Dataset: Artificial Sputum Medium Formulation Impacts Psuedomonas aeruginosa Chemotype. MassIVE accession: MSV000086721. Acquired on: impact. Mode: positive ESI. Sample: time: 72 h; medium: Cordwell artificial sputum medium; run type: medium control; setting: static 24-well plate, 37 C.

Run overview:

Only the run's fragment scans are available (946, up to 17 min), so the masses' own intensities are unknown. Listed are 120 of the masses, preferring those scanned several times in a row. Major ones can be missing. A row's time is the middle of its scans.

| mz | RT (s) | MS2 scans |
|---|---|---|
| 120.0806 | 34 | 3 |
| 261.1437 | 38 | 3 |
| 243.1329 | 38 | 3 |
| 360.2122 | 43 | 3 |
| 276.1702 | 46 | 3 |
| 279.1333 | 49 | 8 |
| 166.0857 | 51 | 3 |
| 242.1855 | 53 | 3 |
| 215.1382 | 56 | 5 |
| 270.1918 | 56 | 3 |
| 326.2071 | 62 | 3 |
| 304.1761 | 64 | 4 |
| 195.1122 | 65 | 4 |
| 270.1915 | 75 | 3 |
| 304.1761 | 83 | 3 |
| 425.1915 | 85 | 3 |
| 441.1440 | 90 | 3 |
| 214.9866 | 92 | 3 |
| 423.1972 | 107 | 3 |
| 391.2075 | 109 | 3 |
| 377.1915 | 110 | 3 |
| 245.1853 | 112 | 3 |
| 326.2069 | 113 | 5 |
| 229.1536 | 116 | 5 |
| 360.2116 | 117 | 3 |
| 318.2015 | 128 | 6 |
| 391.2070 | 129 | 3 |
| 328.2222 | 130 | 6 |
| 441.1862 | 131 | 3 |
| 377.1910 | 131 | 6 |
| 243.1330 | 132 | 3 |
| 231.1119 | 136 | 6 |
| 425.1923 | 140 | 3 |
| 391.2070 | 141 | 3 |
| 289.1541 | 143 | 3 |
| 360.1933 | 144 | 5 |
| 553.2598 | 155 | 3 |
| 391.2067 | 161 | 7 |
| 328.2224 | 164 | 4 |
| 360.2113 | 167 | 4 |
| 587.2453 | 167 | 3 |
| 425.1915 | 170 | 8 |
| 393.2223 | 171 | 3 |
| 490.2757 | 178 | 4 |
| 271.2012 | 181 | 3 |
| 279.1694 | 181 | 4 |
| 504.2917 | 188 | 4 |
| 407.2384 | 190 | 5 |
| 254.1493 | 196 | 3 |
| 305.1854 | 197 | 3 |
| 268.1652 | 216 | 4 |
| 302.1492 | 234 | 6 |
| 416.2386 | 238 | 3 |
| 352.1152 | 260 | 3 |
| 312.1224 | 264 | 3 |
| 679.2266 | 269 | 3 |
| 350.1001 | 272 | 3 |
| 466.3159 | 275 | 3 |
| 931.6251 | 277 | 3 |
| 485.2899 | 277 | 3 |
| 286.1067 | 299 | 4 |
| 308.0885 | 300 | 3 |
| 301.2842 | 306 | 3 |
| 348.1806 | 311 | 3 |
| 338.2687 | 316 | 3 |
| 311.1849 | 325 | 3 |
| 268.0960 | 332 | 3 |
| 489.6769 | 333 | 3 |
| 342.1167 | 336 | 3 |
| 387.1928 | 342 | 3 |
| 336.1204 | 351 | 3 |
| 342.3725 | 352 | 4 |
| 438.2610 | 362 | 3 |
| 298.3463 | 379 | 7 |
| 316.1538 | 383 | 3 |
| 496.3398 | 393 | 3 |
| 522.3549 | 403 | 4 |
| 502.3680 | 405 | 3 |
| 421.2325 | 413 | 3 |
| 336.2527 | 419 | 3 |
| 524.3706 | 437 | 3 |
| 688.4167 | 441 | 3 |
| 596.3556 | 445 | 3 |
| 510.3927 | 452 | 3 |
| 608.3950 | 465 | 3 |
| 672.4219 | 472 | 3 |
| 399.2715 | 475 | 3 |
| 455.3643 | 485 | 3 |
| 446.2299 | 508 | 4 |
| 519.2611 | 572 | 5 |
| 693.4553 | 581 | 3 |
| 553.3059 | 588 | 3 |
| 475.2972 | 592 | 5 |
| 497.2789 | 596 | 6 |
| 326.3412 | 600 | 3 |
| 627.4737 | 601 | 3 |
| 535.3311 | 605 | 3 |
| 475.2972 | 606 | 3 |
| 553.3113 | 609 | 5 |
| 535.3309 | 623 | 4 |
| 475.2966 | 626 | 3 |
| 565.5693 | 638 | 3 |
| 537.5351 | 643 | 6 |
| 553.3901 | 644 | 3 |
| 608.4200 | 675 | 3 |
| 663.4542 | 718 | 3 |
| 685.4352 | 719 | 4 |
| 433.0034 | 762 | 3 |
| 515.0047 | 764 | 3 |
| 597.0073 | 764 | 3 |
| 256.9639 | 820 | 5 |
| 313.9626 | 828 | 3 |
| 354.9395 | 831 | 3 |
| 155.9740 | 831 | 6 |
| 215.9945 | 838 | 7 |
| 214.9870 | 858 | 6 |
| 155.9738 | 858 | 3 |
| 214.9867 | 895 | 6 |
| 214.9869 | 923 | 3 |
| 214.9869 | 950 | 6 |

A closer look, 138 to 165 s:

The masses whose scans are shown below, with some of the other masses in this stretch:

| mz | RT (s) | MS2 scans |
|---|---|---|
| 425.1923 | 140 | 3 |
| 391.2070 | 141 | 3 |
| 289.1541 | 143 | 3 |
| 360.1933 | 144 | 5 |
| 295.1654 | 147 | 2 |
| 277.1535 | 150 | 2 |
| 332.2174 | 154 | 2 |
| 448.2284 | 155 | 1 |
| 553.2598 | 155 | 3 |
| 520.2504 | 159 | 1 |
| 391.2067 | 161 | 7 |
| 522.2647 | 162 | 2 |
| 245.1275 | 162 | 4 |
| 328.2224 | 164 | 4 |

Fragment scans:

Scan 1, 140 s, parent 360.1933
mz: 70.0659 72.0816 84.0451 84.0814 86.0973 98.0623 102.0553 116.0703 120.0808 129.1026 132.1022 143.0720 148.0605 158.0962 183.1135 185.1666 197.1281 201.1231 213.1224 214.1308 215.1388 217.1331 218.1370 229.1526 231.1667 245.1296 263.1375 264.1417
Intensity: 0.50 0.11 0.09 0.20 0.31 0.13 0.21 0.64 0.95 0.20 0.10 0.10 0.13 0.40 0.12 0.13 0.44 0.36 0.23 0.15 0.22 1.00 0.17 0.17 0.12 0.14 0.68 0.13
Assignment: Best ion formula, uncertain: C19H26N3O4+. Confidence 0.68.
Ranked candidates for C19H25N3O4 [M+H]+:
  Pro-Phe-Pro, O=C(NC(Cc1ccccc1)C(=O)N1CCCC1C(=O)O)C1CCCN1 0.48
  Phe-Pro-Pro, NC(Cc1ccccc1)C(=O)N1CCCC1C(=O)N1CCCC1C(=O)O 0.05
  other 0.47
Peak assignments:
  m/z 70.0659 C4H8N+
  m/z 72.0816 C4H10N+
  m/z 84.0451 C4H6NO+
  m/z 84.0814 C5H10N+
  m/z 86.0973 C5H12N+
  m/z 102.0553 C4H8NO2+
  m/z 116.0703 C5H10NO2+
  m/z 120.0808 C8H10N+
  m/z 129.1026 C6H13N2O+
  m/z 132.1022 C6H14NO2+
  m/z 148.0605 C5H10NO4+
  m/z 158.0962 C11H12N+
  m/z 183.1135 C9H15N2O2+ (loss of C10H11NO2)
  m/z 197.1281 C10H17N2O2+ (loss of C9H9NO2)
  m/z 201.1231 C9H17N2O3+ (loss of C10H9NO)
  m/z 213.1224 C10H17N2O3+ (loss of C9H9NO)
  m/z 215.1388 C10H19N2O3+ (loss of C9H7NO)
  m/z 217.1331 C13H17N2O+ (loss of C6H9NO3)
  m/z 229.1526 C11H21N2O3+ (loss of C8H5NO)
  m/z 245.1296 C14H17N2O2+ (loss of C5H9NO2)
  m/z 263.1375 C14H19N2O3+ (loss of C5H7NO)

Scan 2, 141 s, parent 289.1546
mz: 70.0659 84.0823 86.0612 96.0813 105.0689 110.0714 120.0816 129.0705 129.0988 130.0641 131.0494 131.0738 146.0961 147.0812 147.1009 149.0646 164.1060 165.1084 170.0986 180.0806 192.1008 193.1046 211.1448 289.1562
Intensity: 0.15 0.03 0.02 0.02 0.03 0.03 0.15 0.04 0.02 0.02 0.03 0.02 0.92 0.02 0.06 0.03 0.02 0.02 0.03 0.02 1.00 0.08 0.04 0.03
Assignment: Likely formula C16H20N2O3 ([M+H]+, ion C16H21N2O3+). This scan alone may not settle the call. Confidence 0.76.
Peak assignments:
  m/z 70.0659 C4H8N+
  m/z 120.0816 C8H10N+ (loss of C8H11NO3)
  m/z 146.0961 C10H12N+ (loss of C6H9NO3)
  m/z 192.1008 C11H14NO2+ (loss of C5H7NO)
  m/z 289.1562 precursor

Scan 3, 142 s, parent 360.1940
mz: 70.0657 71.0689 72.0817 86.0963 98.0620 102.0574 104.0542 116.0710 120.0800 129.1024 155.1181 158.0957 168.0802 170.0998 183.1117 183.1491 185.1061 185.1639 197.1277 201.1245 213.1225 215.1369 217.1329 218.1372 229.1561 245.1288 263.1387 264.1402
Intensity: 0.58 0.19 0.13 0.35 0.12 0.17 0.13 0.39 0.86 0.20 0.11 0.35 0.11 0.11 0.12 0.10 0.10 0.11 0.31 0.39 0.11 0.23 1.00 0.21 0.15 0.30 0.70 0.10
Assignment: Likely formula C19H25N3O4 ([M+H]+, ion C19H26N3O4+). This scan alone may not settle the call. Confidence 0.77.
Ranked candidates for C19H25N3O4 [M+H]+:
  Phe-Pro-Pro, NC(Cc1ccccc1)C(=O)N1CCCC1C(=O)N1CCCC1C(=O)O 0.23
  Pro-Phe-Pro, O=C(NC(Cc1ccccc1)C(=O)N1CCCC1C(=O)O)C1CCCN1 0.04
  other 0.73
Peak assignments:
  m/z 70.0657 C4H8N+
  m/z 72.0817 C4H10N+
  m/z 86.0963 C5H12N+
  m/z 116.0710 C5H10NO2+
  m/z 120.0800 C8H10N+
  m/z 129.1024 C6H13N2O+
  m/z 155.1181 C8H15N2O+
  m/z 158.0957 C11H12N+
  m/z 168.0802 C12H10N+ (loss of C7H16N2O4)
  m/z 183.1117 C9H15N2O2+ (loss of C10H11NO2)
  m/z 183.1491 C10H19N2O+ (loss of C9H7NO3)
  m/z 185.1061 C12H13N2+ (loss of C7H13NO4)
  m/z 185.1639 C10H21N2O+ (loss of C9H5NO3)
  m/z 197.1277 C10H17N2O2+ (loss of C9H9NO2)
  m/z 201.1245 C9H17N2O3+ (loss of C10H9NO)
  m/z 213.1225 C10H17N2O3+ (loss of C9H9NO)
  m/z 215.1369 C10H19N2O3+ (loss of C9H7NO)
  m/z 217.1329 C13H17N2O+ (loss of C6H9NO3)
  m/z 245.1288 C14H17N2O2+ (loss of C5H9NO2)
  m/z 263.1387 C14H19N2O3+ (loss of C5H7NO)

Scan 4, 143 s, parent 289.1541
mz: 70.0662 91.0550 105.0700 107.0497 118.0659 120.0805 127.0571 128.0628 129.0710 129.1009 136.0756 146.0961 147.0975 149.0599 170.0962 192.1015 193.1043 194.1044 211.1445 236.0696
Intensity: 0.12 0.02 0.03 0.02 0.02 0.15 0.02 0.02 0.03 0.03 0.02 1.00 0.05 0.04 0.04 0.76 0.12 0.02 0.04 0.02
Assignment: Likely formula C16H20N2O3 ([M+H]+, ion C16H21N2O3+). This scan alone may not settle the call. Confidence 0.78.
Peak assignments:
  m/z 70.0662 C4H8N+
  m/z 120.0805 C8H10N+ (loss of C8H11NO3)
  m/z 146.0961 C10H12N+ (loss of C6H9NO3)
  m/z 170.0962 C12H12N+ (loss of C4H9NO3)
  m/z 192.1015 C11H14NO2+ (loss of C5H7NO)

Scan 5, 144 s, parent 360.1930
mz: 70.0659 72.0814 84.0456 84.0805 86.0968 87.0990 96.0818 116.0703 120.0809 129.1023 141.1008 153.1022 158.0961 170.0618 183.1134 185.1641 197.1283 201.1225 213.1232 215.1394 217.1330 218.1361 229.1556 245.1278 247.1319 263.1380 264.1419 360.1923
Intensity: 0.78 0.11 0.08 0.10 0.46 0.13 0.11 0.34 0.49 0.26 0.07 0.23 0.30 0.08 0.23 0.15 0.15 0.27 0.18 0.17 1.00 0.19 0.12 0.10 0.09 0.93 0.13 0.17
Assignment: Best ion formula, uncertain: C19H26N3O4+. Confidence 0.68.
Ranked candidates for C19H25N3O4 [M+H]+:
  Pro-Phe-Pro, O=C(NC(Cc1ccccc1)C(=O)N1CCCC1C(=O)O)C1CCCN1 0.48
  Phe-Pro-Pro, NC(Cc1ccccc1)C(=O)N1CCCC1C(=O)N1CCCC1C(=O)O 0.05
  other 0.47
Peak assignments:
  m/z 70.0659 C4H8N+
  m/z 72.0814 C4H10N+
  m/z 84.0805 C5H10N+
  m/z 86.0968 C5H12N+
  m/z 96.0818 C6H10N+
  m/z 116.0703 C5H10NO2+
  m/z 120.0809 C8H10N+
  m/z 129.1023 C6H13N2O+
  m/z 141.1008 C7H13N2O+
  m/z 153.1022 C8H13N2O+
  m/z 158.0961 C11H12N+
  m/z 183.1134 C9H15N2O2+ (loss of C10H11NO2)
  m/z 185.1641 C10H21N2O+ (loss of C9H5NO3)
  m/z 197.1283 C10H17N2O2+ (loss of C9H9NO2)
  m/z 201.1225 C9H17N2O3+ (loss of C10H9NO)
  m/z 213.1232 C10H17N2O3+ (loss of C9H9NO)
  m/z 215.1394 C10H19N2O3+ (loss of C9H7NO)
  m/z 217.1330 C13H17N2O+ (loss of C6H9NO3)
  m/z 229.1556 C11H21N2O3+ (loss of C8H5NO)
  m/z 245.1278 C14H17N2O2+ (loss of C5H9NO2)
  m/z 247.1319 C15H19O3+ (loss of C4H7N3O)
  m/z 263.1380 C14H19N2O3+ (loss of C5H7NO)
  m/z 360.1923 precursor

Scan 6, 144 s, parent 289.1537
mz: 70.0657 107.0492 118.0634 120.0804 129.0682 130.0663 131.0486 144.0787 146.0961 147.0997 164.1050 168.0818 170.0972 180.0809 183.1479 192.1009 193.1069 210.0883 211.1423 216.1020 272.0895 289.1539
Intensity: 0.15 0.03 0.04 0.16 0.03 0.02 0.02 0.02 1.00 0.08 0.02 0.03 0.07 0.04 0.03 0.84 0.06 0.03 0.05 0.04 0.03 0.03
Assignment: Likely formula C16H20N2O3 ([M+H]+, ion C16H21N2O3+). This scan alone may not settle the call. Confidence 0.79.
Peak assignments:
  m/z 70.0657 C4H8N+
  m/z 120.0804 C8H10N+ (loss of C8H11NO3)
  m/z 146.0961 C10H12N+ (loss of C6H9NO3)
  m/z 170.0972 C12H12N+ (loss of C4H9NO3)
  m/z 192.1009 C11H14NO2+ (loss of C5H7NO)
  m/z 289.1539 precursor

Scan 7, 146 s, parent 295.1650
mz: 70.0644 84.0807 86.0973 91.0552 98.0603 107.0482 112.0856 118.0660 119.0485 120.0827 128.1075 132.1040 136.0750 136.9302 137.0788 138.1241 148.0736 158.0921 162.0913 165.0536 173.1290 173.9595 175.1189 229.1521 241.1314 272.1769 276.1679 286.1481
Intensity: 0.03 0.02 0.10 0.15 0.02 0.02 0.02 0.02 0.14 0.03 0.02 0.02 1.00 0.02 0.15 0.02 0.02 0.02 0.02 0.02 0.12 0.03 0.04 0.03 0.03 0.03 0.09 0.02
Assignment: Likely H-Tyr-Leu-OH, CC(C)CC(NC(=O)C(N)Cc1ccc(O)cc1)C(=O)O or a close isomer (C15H22N2O4, [M+H]+). Confidence 0.90. Likely class: Carboxylic acids and derivatives.
Ranked candidates for C15H22N2O4 [M+H]+:
  H-Tyr-Leu-OH, CC(C)CC(NC(=O)C(N)Cc1ccc(O)cc1)C(=O)O 0.38
  H-Tyr-Ile-OH, CCC(C)C(NC(=O)C(N)Cc1ccc(O)cc1)C(=O)O 0.09
  other 0.53
Peak assignments:
  m/z 86.0973 C5H12N+
  m/z 91.0552 C7H7+
  m/z 119.0485 C8H7O+ (loss of C7H16N2O3)
  m/z 136.0750 C8H10NO+ (loss of C7H13NO3)
  m/z 173.1290 C8H17N2O2+ (loss of C7H6O2)

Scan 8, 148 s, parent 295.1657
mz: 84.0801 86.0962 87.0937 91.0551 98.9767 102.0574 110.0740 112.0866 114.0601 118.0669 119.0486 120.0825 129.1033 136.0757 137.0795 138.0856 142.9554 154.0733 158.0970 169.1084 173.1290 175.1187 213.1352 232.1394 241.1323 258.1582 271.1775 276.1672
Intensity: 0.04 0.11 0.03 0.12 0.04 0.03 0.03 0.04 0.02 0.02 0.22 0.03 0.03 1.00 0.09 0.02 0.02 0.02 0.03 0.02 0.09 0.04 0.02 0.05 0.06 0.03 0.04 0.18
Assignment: Likely H-Tyr-Leu-OH, CC(C)CC(NC(=O)C(N)Cc1ccc(O)cc1)C(=O)O or a close isomer (C15H22N2O4, [M+H]+). Confidence 0.88.
Ranked candidates for C15H22N2O4 [M+H]+:
  H-Tyr-Leu-OH, CC(C)CC(NC(=O)C(N)Cc1ccc(O)cc1)C(=O)O 0.37
  H-Tyr-Ile-OH, CCC(C)C(NC(=O)C(N)Cc1ccc(O)cc1)C(=O)O 0.09
  other 0.54
Peak assignments:
  m/z 86.0962 C5H12N+
  m/z 91.0551 C7H7+
  m/z 119.0486 C8H7O+ (loss of C7H16N2O3)
  m/z 136.0757 C8H10NO+ (loss of C7H13NO3)
  m/z 173.1290 C8H17N2O2+ (loss of C7H6O2)
  m/z 241.1323 C15H17N2O+ (loss of 3 H2O)

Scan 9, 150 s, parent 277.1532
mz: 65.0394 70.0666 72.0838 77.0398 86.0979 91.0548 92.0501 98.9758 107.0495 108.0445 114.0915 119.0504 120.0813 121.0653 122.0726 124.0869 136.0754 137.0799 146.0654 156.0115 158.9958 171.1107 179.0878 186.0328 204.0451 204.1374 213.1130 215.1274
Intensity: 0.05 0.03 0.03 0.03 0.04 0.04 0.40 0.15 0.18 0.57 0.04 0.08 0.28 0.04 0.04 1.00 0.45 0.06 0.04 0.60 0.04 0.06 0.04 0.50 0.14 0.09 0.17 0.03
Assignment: Tentatively Cyclo(Tyr-Leu), CC(C)CC1NC(=O)C(Cc2ccc(O)cc2)NC1=O or a related isomer (C15H20N2O3, [M+H]+). Confidence 0.69. Likely class: Carboxylic acids and derivatives.
Peak assignments:
  m/z 65.0394 C5H5+
  m/z 91.0548 C7H7+ (loss of C8H14N2O3)
  m/z 92.0501 C6H6N+ (loss of C9H15NO3)
  m/z 107.0495 C7H7O+ (loss of C8H14N2O2)
  m/z 108.0445 C6H6NO+ (loss of C9H15NO2)
  m/z 120.0813 C8H10N+ (loss of C7H11NO3)
  m/z 136.0754 C8H10NO+ (loss of C7H11NO2)
  m/z 204.1374 C13H18NO+ (loss of C2H3NO2)

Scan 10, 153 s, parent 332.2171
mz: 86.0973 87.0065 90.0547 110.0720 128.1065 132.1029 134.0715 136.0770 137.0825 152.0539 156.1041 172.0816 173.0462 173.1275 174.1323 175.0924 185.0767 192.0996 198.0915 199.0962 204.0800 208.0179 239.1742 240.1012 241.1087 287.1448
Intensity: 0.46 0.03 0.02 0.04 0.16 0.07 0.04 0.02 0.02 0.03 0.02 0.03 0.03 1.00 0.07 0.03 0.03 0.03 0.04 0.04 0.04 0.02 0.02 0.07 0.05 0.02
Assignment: Best ion formula, uncertain: C15H30N3O5+. Confidence 0.68.
Ranked candidates for C15H29N3O5 [M+H]+:
  Ser-Leu-Leu, CC(C)CC(NC(=O)C(CC(C)C)NC(=O)C(N)CO)C(=O)O 0.15
  Ser-Ile-Ile, CCC(C)C(NC(=O)C(NC(=O)C(N)CO)C(C)CC)C(=O)O 0.04
  Thr-Val-Leu, CC(C)CC(NC(=O)C(NC(=O)C(N)C(C)O)C(C)C)C(=O)O 0.04
  Ser-Ile-Leu, CCC(C)C(NC(=O)C(N)CO)C(=O)NC(CC(C)C)C(=O)O 0.04
  Ser-Leu-Ile, CCC(C)C(NC(=O)C(CC(C)C)NC(=O)C(N)CO)C(=O)O 0.03
  other 0.70
Peak assignments:
  m/z 86.0973 C5H12N+
  m/z 128.1065 C7H14NO+
  m/z 132.1029 C6H14NO2+
  m/z 173.1275 C8H17N2O2+ (loss of C7H13NO3)
  m/z 199.0962 C10H15O4+ (loss of C5H15N3O)

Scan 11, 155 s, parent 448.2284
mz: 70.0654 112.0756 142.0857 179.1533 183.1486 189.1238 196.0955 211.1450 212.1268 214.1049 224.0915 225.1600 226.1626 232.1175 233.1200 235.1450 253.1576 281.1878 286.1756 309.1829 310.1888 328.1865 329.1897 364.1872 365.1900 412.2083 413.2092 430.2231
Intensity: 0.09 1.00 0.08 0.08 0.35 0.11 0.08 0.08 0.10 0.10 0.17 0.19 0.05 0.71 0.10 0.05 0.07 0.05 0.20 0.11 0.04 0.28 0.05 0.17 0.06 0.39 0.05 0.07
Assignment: Likely formula C19H33N3O9 ([M+H]+, ion C19H34N3O9+). Confidence 0.97.
Peak assignments:
  m/z 70.0654 C4H8N+
  m/z 112.0756 C6H10NO+
  m/z 142.0857 C7H12NO2+
  m/z 179.1533 C11H19N2+
  m/z 183.1486 C10H19N2O+
  m/z 189.1238 C8H17N2O3+
  m/z 196.0955 C10H14NO3+
  m/z 211.1450 C11H19N2O2+
  m/z 212.1268 C11H18NO3+
  m/z 224.0915 C11H14NO4+
  m/z 225.1600 C12H21N2O2+
  m/z 232.1175 C10H18NO5+
  m/z 235.1450 C13H19N2O2+
  m/z 253.1576 C18H21O+
  m/z 286.1756 C13H24N3O4+ (loss of C6H10O5)
  m/z 328.1865 C15H26N3O5+ (loss of C4H8O4)
  m/z 364.1872 C18H26N3O5+
  m/z 412.2083 C19H30N3O7+ (loss of 2 H2O)

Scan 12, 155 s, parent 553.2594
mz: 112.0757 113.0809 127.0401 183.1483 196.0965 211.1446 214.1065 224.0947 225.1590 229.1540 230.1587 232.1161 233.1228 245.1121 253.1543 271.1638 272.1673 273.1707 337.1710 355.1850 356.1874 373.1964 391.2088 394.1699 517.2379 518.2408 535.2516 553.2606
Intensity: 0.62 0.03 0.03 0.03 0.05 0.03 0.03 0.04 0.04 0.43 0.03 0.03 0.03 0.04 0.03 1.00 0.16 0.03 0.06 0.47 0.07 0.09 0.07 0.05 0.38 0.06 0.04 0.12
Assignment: Precursor loses 2 H2O to 517.2379, C12H20O10 to 229.1540. No confident formula. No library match.

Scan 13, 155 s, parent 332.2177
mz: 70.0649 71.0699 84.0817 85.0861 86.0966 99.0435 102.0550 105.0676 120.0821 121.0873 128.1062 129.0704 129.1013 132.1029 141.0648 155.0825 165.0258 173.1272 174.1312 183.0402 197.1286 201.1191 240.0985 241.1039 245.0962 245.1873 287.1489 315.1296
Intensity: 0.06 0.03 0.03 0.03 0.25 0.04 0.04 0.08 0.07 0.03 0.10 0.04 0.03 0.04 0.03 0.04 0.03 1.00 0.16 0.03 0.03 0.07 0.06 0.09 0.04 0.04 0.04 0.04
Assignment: Likely formula C15H29N3O5 ([M+H]+, ion C15H30N3O5+). Confidence 0.80.
Ranked candidates for C15H29N3O5 [M+H]+:
  Ser-Ile-Ile, CCC(C)C(NC(=O)C(NC(=O)C(N)CO)C(C)CC)C(=O)O 0.20
  Ser-Leu-Leu, CC(C)CC(NC(=O)C(CC(C)C)NC(=O)C(N)CO)C(=O)O 0.17
  Ser-Ile-Leu, CCC(C)C(NC(=O)C(N)CO)C(=O)NC(CC(C)C)C(=O)O 0.12
  Thr-Val-Ile, CCC(C)C(NC(=O)C(NC(=O)C(N)C(C)O)C(C)C)C(=O)O 0.09
  Ser-Leu-Ile, CCC(C)C(NC(=O)C(CC(C)C)NC(=O)C(N)CO)C(=O)O 0.05
  other 0.37
Peak assignments:
  m/z 70.0649 C4H8N+
  m/z 86.0966 C5H12N+
  m/z 102.0550 C4H8NO2+
  m/z 128.1062 C7H14NO+
  m/z 129.0704 C10H9+
  m/z 173.1272 C8H17N2O2+ (loss of C7H13NO3)

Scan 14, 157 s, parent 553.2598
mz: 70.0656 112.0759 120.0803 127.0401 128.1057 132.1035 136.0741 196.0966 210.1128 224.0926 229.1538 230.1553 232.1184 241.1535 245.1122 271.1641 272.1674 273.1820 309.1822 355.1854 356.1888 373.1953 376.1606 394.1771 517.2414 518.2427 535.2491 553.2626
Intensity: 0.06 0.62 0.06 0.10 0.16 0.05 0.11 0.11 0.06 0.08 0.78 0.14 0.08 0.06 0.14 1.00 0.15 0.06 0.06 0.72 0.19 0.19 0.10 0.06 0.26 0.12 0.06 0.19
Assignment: Precursor loses 2 H2O to 517.2414, C6H12O6 to 373.1953, C12H20O10 to 229.1538. Fragments with one fitting formula: 120.0803 C8H10N+, 70.0656 C4H8N+. Tentative formulas, best first: C23H41N2O13+ 0.36. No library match.

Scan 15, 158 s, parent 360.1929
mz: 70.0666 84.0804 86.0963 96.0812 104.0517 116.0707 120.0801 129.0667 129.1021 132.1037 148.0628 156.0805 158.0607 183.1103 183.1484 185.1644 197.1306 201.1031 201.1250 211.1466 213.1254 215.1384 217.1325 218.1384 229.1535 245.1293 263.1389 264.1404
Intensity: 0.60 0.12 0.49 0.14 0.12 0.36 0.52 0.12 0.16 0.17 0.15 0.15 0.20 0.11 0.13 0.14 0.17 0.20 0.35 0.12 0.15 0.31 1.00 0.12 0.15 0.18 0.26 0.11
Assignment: Best ion formula, uncertain: C19H26N3O4+. Confidence 0.68.
Ranked candidates for C19H25N3O4 [M+H]+:
  Pro-Phe-Pro, O=C(NC(Cc1ccccc1)C(=O)N1CCCC1C(=O)O)C1CCCN1 0.48
  Phe-Pro-Pro, NC(Cc1ccccc1)C(=O)N1CCCC1C(=O)N1CCCC1C(=O)O 0.05
  other 0.47
Peak assignments:
  m/z 84.0804 C5H10N+
  m/z 86.0963 C5H12N+
  m/z 96.0812 C6H10N+
  m/z 116.0707 C5H10NO2+
  m/z 120.0801 C8H10N+
  m/z 129.0667 C5H9N2O2+
  m/z 129.1021 C6H13N2O+
  m/z 156.0805 C11H10N+
  m/z 158.0607 C10H8NO+
  m/z 183.1484 C10H19N2O+ (loss of C9H7NO3)
  m/z 185.1644 C10H21N2O+ (loss of C9H5NO3)
  m/z 197.1306 C15H17+ (loss of C4H9N3O4)
  m/z 201.1031 C12H13N2O+ (loss of C7H13NO3)
  m/z 211.1466 C16H19+ (loss of C3H7N3O4)
  m/z 215.1384 C10H19N2O3+ (loss of C9H7NO)
  m/z 217.1325 C13H17N2O+ (loss of C6H9NO3)
  m/z 229.1535 C11H21N2O3+ (loss of C8H5NO)
  m/z 245.1293 C14H17N2O2+ (loss of C5H9NO2)
  m/z 263.1389 C14H19N2O3+ (loss of C5H7NO)

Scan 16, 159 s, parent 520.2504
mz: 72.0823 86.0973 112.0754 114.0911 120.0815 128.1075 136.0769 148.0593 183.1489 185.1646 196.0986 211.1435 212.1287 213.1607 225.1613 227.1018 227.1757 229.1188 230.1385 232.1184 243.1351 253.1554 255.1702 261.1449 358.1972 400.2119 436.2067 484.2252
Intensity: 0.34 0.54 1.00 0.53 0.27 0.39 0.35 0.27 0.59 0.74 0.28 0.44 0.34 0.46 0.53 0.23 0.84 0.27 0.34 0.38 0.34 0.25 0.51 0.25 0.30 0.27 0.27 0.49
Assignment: Precursor loses C6H10O5 to 358.1972. Fragments with one fitting formula: 128.1075 C7H14NO+, 120.0815 C8H10N+, 86.0973 C5H12N+. Possible markers: 120.0815 (phenylalanine immonium), 86.0973 (leucine or isoleucine immonium). No confident formula. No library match.

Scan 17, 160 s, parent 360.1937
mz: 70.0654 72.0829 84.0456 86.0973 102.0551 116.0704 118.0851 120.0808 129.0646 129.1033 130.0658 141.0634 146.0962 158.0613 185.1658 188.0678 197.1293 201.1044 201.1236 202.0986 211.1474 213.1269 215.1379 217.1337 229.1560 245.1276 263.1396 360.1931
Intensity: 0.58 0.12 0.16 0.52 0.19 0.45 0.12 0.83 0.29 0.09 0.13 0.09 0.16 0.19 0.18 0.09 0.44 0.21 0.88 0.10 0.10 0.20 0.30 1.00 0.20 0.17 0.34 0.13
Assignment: Likely formula C19H25N3O4 ([M+H]+, ion C19H26N3O4+). This scan alone may not settle the call. Confidence 0.72.
Ranked candidates for C19H25N3O4 [M+H]+:
  Phe-Pro-Pro, NC(Cc1ccccc1)C(=O)N1CCCC1C(=O)N1CCCC1C(=O)O 0.28
  Pro-Phe-Pro, O=C(NC(Cc1ccccc1)C(=O)N1CCCC1C(=O)O)C1CCCN1 0.13
  other 0.59
Peak assignments:
  m/z 70.0654 C4H8N+
  m/z 86.0973 C5H12N+
  m/z 102.0551 C4H8NO2+
  m/z 116.0704 C5H10NO2+
  m/z 118.0851 C5H12NO2+
  m/z 120.0808 C8H10N+
  m/z 129.0646 C5H9N2O2+
  m/z 129.1033 C6H13N2O+
  m/z 146.0962 C10H12N+
  m/z 185.1658 C10H21N2O+ (loss of C9H5NO3)
  m/z 197.1293 C10H17N2O2+ (loss of C9H9NO2)
  m/z 201.1236 C9H17N2O3+ (loss of C10H9NO)
  m/z 211.1474 C16H19+ (loss of C3H7N3O4)
  m/z 213.1269 C15H17O+ (loss of C4H9N3O3)
  m/z 215.1379 C10H19N2O3+ (loss of C9H7NO)
  m/z 217.1337 C13H17N2O+ (loss of C6H9NO3)
  m/z 245.1276 C14H17N2O2+ (loss of C5H9NO2)
  m/z 263.1396 C14H19N2O3+ (loss of C5H7NO)
  m/z 360.1931 precursor

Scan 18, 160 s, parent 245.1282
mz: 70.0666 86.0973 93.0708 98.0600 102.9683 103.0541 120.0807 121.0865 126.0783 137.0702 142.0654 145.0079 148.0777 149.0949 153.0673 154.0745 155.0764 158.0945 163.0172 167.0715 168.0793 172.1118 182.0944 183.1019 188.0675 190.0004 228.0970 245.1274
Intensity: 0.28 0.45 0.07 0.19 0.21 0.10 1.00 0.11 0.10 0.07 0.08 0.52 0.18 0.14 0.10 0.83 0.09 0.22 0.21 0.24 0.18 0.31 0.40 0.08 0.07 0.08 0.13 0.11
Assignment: Tentatively cyclo(L-Phe-D-Pro), O=C1NC(Cc2ccccc2)C(=O)N2CCCC12 or a related isomer (C14H16N2O2, [M+H]+). Confidence 0.56. Likely class: Carboxylic acids and derivatives.
Peak assignments:
  m/z 86.0973 C5H12N+ (loss of C9H5NO2)
  m/z 93.0708 C7H9+ (loss of C7H8N2O2)
  m/z 98.0600 C5H8NO+ (loss of C9H9NO)
  m/z 103.0541 C8H7+ (loss of C6H10N2O2)
  m/z 120.0807 C8H10N+ (loss of C6H7NO2)
  m/z 137.0702 C7H9N2O+ (loss of C7H8O)
  m/z 142.0654 C10H8N+ (loss of C4H9NO2)
  m/z 149.0949 C10H13O+ (loss of C4H4N2O)
  m/z 168.0793 C12H10N+ (loss of C2H7NO2)
  m/z 172.1118 C12H14N+ (loss of C2H3NO2)
  m/z 245.1274 precursor

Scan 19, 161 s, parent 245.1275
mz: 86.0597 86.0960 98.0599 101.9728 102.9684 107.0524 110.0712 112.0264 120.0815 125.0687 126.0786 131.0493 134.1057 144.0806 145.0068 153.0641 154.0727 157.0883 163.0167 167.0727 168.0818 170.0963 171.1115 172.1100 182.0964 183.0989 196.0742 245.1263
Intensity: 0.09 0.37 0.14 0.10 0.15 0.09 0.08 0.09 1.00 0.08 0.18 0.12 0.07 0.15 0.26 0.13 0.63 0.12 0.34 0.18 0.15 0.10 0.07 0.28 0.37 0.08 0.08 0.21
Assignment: Likely formula C14H16N2O2 ([M+H]+, ion C14H17N2O2+). Confidence 0.77.
Ranked candidates for C14H16N2O2 [M+H]+:
  cyclo(L-Phe-D-Pro), O=C1NC(Cc2ccccc2)C(=O)N2CCCC12 0.26
  other 0.74
Peak assignments:
  m/z 86.0597 C4H8NO+ (loss of C10H9NO)
  m/z 86.0960 C5H12N+ (loss of C9H5NO2)
  m/z 98.0599 C5H8NO+ (loss of C9H9NO)
  m/z 120.0815 C8H10N+ (loss of C6H7NO2)
  m/z 131.0493 C9H7O+ (loss of C5H10N2O)
  m/z 144.0806 C10H10N+ (loss of C4H7NO2)
  m/z 168.0818 C12H10N+ (loss of C2H7NO2)
  m/z 170.0963 C12H12N+ (loss of C2H5NO2)
  m/z 182.0964 C13H12N+ (loss of CH5NO2)
  m/z 196.0742 C13H10NO+
  m/z 245.1263 precursor

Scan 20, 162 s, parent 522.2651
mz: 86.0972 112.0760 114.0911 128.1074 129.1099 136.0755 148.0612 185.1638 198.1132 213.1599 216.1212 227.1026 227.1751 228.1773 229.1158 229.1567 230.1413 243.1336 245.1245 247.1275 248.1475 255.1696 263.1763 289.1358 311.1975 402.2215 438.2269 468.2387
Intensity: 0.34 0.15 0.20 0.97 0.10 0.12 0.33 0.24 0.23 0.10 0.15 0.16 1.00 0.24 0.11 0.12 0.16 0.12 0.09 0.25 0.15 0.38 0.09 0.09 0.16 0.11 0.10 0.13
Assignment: Likely formula C22H39N3O11 ([M+H]+, ion C22H40N3O11+). Confidence 0.78.
Peak assignments:
  m/z 86.0972 C5H12N+
  m/z 112.0760 C6H10NO+
  m/z 114.0911 C6H12NO+
  m/z 128.1074 C7H14NO+
  m/z 136.0755 C8H10NO+
  m/z 148.0612 C5H10NO4+
  m/z 185.1638 C10H21N2O+
  m/z 198.1132 C10H16NO3+
  m/z 213.1599 C11H21N2O2+
  m/z 216.1212 C10H18NO4+
  m/z 227.1026 C10H15N2O4+
  m/z 227.1751 C12H23N2O2+
  m/z 243.1336 C11H19N2O4+
  m/z 247.1275 C10H19N2O5+
  m/z 248.1475 C11H22NO5+
  m/z 255.1696 C13H23N2O3+
  m/z 263.1763 C15H23N2O2+
  m/z 402.2215 C18H32N3O7+ (loss of C4H8O4)

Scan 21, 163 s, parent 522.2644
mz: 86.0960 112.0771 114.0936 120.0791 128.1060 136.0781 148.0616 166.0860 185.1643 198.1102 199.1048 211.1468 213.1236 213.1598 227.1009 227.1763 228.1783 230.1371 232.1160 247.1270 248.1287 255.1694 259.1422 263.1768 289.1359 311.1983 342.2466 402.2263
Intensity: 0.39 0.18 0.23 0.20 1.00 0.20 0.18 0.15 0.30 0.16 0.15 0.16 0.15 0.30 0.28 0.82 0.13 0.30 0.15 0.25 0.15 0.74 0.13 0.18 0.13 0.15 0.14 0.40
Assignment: Likely formula C22H39N3O11 ([M+H]+, ion C22H40N3O11+). Confidence 0.77.
Peak assignments:
  m/z 86.0960 C5H12N+
  m/z 128.1060 C7H14NO+
  m/z 166.0860 C9H12NO2+
  m/z 185.1643 C10H21N2O+
  m/z 211.1468 C16H19+
  m/z 213.1236 C10H17N2O3+
  m/z 213.1598 C11H21N2O2+
  m/z 227.1009 C10H15N2O4+
  m/z 227.1763 C12H23N2O2+
  m/z 230.1371 C11H20NO4+
  m/z 232.1160 C10H18NO5+
  m/z 247.1270 C10H19N2O5+
  m/z 248.1287 C14H18NO3+
  m/z 255.1694 C13H23N2O3+
  m/z 259.1422 C15H19N2O2+

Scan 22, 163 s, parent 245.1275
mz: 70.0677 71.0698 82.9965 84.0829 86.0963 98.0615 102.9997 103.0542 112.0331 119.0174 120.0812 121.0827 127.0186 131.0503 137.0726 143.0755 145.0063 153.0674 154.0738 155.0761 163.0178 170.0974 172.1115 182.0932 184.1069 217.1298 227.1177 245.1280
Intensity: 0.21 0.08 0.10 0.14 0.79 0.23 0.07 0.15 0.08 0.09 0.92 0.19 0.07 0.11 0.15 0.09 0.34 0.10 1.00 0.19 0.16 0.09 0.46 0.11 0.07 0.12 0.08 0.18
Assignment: Tentatively cyclo(L-Phe-D-Pro), O=C1NC(Cc2ccccc2)C(=O)N2CCCC12 or a related isomer (C14H16N2O2, [M+H]+). Confidence 0.56.
Peak assignments:
  m/z 86.0963 C5H12N+ (loss of C9H5NO2)
  m/z 103.0542 C8H7+ (loss of C6H10N2O2)
  m/z 120.0812 C8H10N+ (loss of C6H7NO2)
  m/z 170.0974 C12H12N+ (loss of C2H5NO2)
  m/z 172.1115 C12H14N+ (loss of C2H3NO2)
  m/z 227.1177 C14H15N2O+ (loss of H2O)
  m/z 245.1280 precursor

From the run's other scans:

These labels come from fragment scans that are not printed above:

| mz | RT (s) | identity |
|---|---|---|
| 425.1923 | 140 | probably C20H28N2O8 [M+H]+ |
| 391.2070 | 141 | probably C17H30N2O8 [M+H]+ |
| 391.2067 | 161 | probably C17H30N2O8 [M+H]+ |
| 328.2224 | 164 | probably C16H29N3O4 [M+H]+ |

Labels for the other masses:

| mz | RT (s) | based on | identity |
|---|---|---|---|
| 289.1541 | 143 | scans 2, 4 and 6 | probably C16H20N2O3 [M+H]+ |
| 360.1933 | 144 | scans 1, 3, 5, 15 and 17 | probably C19H25N3O4 [M+H]+ |
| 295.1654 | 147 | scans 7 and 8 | likely H-Tyr-Leu-OH or an isomer, C15H22N2O4 [M+H]+ |
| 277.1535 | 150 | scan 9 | tentatively Cyclo(Tyr-Leu) or an isomer, C15H20N2O3 [M+H]+ |
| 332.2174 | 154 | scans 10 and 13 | probably C15H29N3O5 [M+H]+ |
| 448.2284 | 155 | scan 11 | probably C19H33N3O9 [M+H]+ |
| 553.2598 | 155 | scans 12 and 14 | unassigned |
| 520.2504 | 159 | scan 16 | unassigned |
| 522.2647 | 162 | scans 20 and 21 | probably C22H39N3O11 [M+H]+ |
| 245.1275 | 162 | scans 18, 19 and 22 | tentatively cyclo(L-Phe-D-Pro) or an isomer, C14H16N2O2 [M+H]+ |